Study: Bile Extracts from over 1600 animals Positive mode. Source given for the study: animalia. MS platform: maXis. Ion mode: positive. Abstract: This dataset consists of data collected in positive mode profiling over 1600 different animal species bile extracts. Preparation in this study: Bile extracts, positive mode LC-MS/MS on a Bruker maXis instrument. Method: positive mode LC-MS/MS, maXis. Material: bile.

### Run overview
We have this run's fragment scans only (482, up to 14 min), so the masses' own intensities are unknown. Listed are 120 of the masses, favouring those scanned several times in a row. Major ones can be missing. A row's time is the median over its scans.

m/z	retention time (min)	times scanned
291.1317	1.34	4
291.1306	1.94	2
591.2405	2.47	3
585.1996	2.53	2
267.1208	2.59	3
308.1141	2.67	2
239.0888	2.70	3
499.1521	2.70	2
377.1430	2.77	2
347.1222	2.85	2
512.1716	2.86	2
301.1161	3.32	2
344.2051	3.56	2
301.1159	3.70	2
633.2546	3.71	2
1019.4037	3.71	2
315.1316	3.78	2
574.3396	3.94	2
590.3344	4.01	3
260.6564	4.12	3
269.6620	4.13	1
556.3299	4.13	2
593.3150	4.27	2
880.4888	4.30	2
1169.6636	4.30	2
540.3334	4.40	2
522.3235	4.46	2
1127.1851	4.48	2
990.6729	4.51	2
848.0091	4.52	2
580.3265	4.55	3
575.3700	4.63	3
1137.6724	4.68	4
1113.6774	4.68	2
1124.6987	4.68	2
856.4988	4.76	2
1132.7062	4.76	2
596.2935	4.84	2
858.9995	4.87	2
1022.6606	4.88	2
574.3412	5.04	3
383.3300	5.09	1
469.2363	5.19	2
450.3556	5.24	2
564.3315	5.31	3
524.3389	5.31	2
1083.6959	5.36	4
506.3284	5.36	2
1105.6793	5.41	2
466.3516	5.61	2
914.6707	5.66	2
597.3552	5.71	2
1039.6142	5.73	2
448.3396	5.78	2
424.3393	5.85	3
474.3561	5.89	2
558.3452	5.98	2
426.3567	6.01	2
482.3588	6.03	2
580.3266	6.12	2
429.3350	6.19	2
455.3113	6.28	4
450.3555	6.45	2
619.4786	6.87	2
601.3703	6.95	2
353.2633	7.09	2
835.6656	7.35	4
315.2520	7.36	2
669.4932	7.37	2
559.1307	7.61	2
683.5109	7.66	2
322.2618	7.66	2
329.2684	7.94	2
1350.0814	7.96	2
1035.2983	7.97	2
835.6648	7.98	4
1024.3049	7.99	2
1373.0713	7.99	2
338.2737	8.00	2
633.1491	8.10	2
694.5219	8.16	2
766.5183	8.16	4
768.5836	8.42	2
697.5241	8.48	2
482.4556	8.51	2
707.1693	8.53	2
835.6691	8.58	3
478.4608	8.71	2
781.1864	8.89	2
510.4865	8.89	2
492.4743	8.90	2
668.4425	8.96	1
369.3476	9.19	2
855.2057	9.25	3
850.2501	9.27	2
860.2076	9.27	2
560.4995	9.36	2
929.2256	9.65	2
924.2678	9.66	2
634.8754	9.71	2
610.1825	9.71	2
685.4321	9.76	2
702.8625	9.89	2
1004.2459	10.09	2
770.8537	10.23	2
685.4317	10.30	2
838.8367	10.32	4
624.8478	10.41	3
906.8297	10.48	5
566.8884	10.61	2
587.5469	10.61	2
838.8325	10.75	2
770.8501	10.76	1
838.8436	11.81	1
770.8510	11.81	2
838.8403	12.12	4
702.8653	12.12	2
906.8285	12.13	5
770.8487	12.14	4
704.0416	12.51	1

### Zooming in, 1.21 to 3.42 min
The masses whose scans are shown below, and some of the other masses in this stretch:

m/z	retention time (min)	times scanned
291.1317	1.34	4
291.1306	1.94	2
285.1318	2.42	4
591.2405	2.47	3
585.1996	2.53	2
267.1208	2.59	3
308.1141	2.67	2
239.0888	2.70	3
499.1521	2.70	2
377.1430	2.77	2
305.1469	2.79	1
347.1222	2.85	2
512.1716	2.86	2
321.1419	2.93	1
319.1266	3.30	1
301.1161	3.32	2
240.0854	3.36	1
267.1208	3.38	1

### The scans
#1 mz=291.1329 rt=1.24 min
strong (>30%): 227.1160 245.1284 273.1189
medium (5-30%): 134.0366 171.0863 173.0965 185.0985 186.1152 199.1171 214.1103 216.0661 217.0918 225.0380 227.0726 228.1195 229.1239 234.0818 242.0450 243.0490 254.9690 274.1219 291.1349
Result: The ion is C15H19N2O4+. This scan alone may not settle the call.

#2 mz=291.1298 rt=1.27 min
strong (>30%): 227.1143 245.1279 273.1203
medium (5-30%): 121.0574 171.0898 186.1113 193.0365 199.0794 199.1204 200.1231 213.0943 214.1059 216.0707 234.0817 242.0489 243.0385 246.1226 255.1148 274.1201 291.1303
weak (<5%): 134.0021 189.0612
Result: Mass differences fit H2O to 273.1203, CH2O2 + H2O to 227.1143. Candidate ion formulas, none certain: C13H20N2NaO4+, score 0.10.

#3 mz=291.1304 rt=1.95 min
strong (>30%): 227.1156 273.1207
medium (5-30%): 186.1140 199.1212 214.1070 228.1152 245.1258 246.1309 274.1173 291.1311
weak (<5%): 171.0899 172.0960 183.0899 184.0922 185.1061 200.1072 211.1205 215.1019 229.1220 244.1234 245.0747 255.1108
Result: Tentative composition C15H19N2O4+. This scan alone may not settle the call. (p = 0.56).
Peak assignments: m/z 291.1311 C15H19N2O4+ precursor; m/z 273.1207 C15H17N2O3+ (H2O lost); m/z 245.1258 C14H17N2O2+ (CH2O2 lost); m/z 227.1156 C14H15N2O+ (CH2O2 + H2O lost); m/z 214.1070 C10H16NO4+ (C5H3N lost); m/z 199.1212 C13H15N2+ (C2H4O4 lost); m/z 185.1061 C12H13N2+; m/z 183.0899 C12H11N2+

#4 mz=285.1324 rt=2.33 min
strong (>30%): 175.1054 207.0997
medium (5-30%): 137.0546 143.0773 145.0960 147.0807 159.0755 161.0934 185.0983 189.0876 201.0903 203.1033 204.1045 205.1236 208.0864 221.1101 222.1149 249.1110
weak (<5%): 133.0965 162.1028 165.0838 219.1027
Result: Tentative composition C14H21O6+. Much of the strong signal is not assigned to this ion.

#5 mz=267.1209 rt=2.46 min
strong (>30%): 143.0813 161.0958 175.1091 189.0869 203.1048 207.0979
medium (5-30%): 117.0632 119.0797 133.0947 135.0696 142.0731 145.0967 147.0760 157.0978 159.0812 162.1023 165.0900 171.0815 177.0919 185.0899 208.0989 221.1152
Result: Tentative composition C14H19O5+. Much of the strong signal is not assigned to this ion.

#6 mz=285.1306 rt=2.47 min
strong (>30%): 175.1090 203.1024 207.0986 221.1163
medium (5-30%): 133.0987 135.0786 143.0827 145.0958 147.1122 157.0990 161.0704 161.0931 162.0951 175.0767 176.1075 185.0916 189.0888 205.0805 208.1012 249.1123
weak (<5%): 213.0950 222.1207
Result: Mass differences fit CH2O2 + H2O to 221.1163. Low-mass fragments fit 145.0958 C6H13N2O2+.

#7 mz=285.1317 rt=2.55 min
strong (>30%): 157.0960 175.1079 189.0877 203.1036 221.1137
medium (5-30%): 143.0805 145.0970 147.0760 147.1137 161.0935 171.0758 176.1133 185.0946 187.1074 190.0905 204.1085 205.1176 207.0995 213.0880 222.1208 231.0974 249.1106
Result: Tentative composition C14H21O6+. This ion alone may not settle the call. Much of the strong signal is not assigned to this ion.

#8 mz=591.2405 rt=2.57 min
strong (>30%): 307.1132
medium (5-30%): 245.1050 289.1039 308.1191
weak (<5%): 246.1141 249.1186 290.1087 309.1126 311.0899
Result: The ion is C28H40NaO12+. (p = 0.98)

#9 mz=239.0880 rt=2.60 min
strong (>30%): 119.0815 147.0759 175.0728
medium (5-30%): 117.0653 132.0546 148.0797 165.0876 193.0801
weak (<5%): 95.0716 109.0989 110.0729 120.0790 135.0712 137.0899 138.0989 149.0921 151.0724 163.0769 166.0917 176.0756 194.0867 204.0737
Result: Mass differences fit CH2O2 + H2O to 175.0728.

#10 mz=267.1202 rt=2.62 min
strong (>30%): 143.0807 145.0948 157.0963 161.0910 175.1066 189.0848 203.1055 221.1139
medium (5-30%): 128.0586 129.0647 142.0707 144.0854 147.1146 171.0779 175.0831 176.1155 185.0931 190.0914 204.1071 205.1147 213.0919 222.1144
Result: Tentative composition C14H19O5+. The call may need more than this one scan. Much of the strong signal is not assigned to this ion.

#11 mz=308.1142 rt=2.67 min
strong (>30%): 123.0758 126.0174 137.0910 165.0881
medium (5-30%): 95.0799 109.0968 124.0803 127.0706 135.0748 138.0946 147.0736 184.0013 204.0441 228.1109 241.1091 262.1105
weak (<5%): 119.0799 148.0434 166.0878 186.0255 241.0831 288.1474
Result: Mass differences fit CH2O2 to 262.1105.

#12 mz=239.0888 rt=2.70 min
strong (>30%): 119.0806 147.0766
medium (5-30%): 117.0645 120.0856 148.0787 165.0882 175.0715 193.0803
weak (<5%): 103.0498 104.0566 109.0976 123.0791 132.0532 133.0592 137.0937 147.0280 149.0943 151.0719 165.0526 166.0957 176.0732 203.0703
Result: The ion is C12H15O5+. This scan alone may not settle the call. Much of the strong signal is not assigned to this ion.

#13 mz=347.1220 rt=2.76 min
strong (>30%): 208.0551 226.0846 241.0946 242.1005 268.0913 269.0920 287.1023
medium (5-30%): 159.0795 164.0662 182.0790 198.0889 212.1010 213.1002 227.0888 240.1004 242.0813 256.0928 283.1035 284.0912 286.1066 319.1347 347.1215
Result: Tentative composition C17H19N2O6+. (p = 0.61).
Peak assignments: m/z 347.1215 C17H19N2O6+ precursor; m/z 287.1023 C15H15N2O4+ (C2H4O2 lost); m/z 286.1066 C16H16NO4+ (CH3NO2 lost); m/z 284.0912 C16H14NO4+ (CH5NO2 lost); m/z 269.0920 C15H13N2O3+ (C2H6O3 lost); m/z 242.0813 C14H12NO3+; m/z 240.1004 C15H14NO2+; m/z 226.0846 C14H12NO2+; m/z 213.1002 C13H13N2O+; m/z 159.0795 C11H11O+

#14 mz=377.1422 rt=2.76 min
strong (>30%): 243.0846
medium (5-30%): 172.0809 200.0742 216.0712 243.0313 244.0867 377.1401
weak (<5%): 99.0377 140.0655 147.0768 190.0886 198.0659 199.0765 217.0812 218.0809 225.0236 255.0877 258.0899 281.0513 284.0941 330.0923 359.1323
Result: [M+H]+ of C17H20N4O6; best candidate, uncertain: Riboflavin, Cc1cc2nc3c(=O)[nH]c(=O)nc-3n(CC(O)C(O)C(O)CO)c2cc1C. This scan alone may not settle the call. (p = 0.70).
Possible structures for C17H20N4O6 [M+H]+ (probability): Riboflavin, Cc1cc2nc3c(=O)[nH]c(=O)nc-3n(CC(O)C(O)C(O)CO)c2cc1C, p=70%; Cc1cc2nc(-c3nnco3)c(=O)n(CC(O)C(O)C(O)CO)c2cc1C, p=5%; Cc1cc2nc3[nH]c(=O)n(CC(O)C(O)C(O)CO)c(=O)c3nc2cc1C, p=4%; other, p=21%
Peak assignments: m/z 198.0659 C11H8N3O+

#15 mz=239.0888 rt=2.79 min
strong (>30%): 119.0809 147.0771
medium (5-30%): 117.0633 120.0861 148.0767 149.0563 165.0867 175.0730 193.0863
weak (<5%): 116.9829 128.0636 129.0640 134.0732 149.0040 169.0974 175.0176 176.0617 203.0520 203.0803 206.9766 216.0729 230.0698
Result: The ion is C12H15O5+. This scan alone may not settle the call. Much of the strong signal is not assigned to this ion.

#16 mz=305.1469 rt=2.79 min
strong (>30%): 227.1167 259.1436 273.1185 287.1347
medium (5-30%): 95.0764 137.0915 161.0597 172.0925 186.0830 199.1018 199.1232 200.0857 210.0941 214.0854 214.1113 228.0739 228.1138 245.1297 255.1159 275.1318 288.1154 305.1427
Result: Tentative composition C16H21N2O4+. This scan alone may not settle the call.

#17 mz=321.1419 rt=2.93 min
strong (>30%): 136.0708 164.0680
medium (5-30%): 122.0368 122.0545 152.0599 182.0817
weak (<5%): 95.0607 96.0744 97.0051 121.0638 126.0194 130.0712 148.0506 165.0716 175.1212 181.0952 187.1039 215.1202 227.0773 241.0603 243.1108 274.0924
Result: Tentative composition C16H21N2O5+. This scan alone may not settle the call. (p = 0.64).
Possible structures for C16H20N2O5 [M+H]+ (probability): CC(C)C(NC(=O)N1Cc2ccccc2CC1C(=O)O)C(=O)O, p=19%; CC(NC(C)C(=O)N1Cc2ccccc2CC1C(=O)O)C(=O)O, p=12%; other, p=69%
Peak assignments: m/z 241.0603 C13H9N2O3+; m/z 182.0817 C9H12NO3+; m/z 175.1212 C11H15N2+; m/z 126.0194 C5H4NO3+

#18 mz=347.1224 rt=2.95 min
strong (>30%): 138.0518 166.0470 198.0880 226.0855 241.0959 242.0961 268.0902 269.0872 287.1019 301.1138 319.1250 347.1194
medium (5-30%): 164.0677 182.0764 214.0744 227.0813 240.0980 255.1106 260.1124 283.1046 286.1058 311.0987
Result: Tentative composition C17H19N2O6+. (p = 0.59).
Peak assignments: m/z 347.1194 C17H19N2O6+ precursor; m/z 287.1019 C15H15N2O4+ (C2H4O2 lost); m/z 286.1058 C16H16NO4+ (CH3NO2 lost); m/z 255.1106 C15H15N2O2+ (C2H4O4 lost); m/z 241.0959 C14H13N2O2+; m/z 227.0813 C13H11N2O2+; m/z 226.0855 C14H12NO2+

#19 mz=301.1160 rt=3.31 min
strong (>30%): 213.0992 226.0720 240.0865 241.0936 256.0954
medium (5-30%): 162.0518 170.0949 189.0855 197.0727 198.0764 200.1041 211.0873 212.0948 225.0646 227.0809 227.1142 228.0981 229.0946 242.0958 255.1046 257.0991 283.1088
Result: The ion is C16H17N2O4+. This scan alone may not settle the call.

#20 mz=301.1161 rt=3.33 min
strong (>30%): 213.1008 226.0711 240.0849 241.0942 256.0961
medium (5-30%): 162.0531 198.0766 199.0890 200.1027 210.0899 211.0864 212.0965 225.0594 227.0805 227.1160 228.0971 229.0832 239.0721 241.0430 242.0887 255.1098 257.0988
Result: The ion is C16H17N2O4+.

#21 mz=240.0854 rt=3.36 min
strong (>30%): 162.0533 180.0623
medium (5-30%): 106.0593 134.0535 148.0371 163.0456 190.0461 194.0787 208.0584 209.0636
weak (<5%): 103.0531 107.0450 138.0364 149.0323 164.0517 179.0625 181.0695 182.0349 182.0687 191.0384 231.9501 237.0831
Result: Tentative composition C11H14NO5+. This scan alone may not settle the call.

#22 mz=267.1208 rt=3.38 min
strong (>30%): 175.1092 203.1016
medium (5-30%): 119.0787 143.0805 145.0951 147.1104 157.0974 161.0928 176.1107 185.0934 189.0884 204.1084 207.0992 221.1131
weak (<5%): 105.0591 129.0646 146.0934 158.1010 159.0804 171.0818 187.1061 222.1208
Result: Tentative composition C14H19O5+. Much of the strong signal is not assigned to this ion.

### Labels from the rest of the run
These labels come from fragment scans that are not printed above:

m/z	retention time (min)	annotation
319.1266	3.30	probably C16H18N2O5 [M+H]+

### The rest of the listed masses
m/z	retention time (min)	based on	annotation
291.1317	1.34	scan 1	probably C15H19N2O4+
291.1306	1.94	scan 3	tentatively C15H19N2O4+
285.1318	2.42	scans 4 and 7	tentatively C14H21O6+ (the spectrum may be mixed)
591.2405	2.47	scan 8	C28H40NaO12+
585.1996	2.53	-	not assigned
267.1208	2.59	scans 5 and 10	tentatively C14H19O5+ (the spectrum may be mixed)
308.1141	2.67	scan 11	not assigned
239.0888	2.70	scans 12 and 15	probably C12H15O5+ (the spectrum may be mixed)
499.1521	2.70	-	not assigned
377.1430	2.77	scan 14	tentatively Riboflavin, C17H20N4O6 [M+H]+
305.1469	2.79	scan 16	tentatively C16H21N2O4+
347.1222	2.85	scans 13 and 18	tentatively C17H19N2O6+
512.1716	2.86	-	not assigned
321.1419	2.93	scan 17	tentatively C16H21N2O5+
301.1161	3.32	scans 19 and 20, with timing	probably [M+H-H2O]+ of the molecule that gives 319.1266 (C16H18N2O5)
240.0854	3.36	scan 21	tentatively C11H14NO5+
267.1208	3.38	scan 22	tentatively C14H19O5+ (the spectrum may be mixed)

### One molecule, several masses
- At 3.30 min, 2 masses probably come from one molecule, C16H18N2O5: 319.1266 [M+H]+ and 301.1161 [M+H-H2O]+.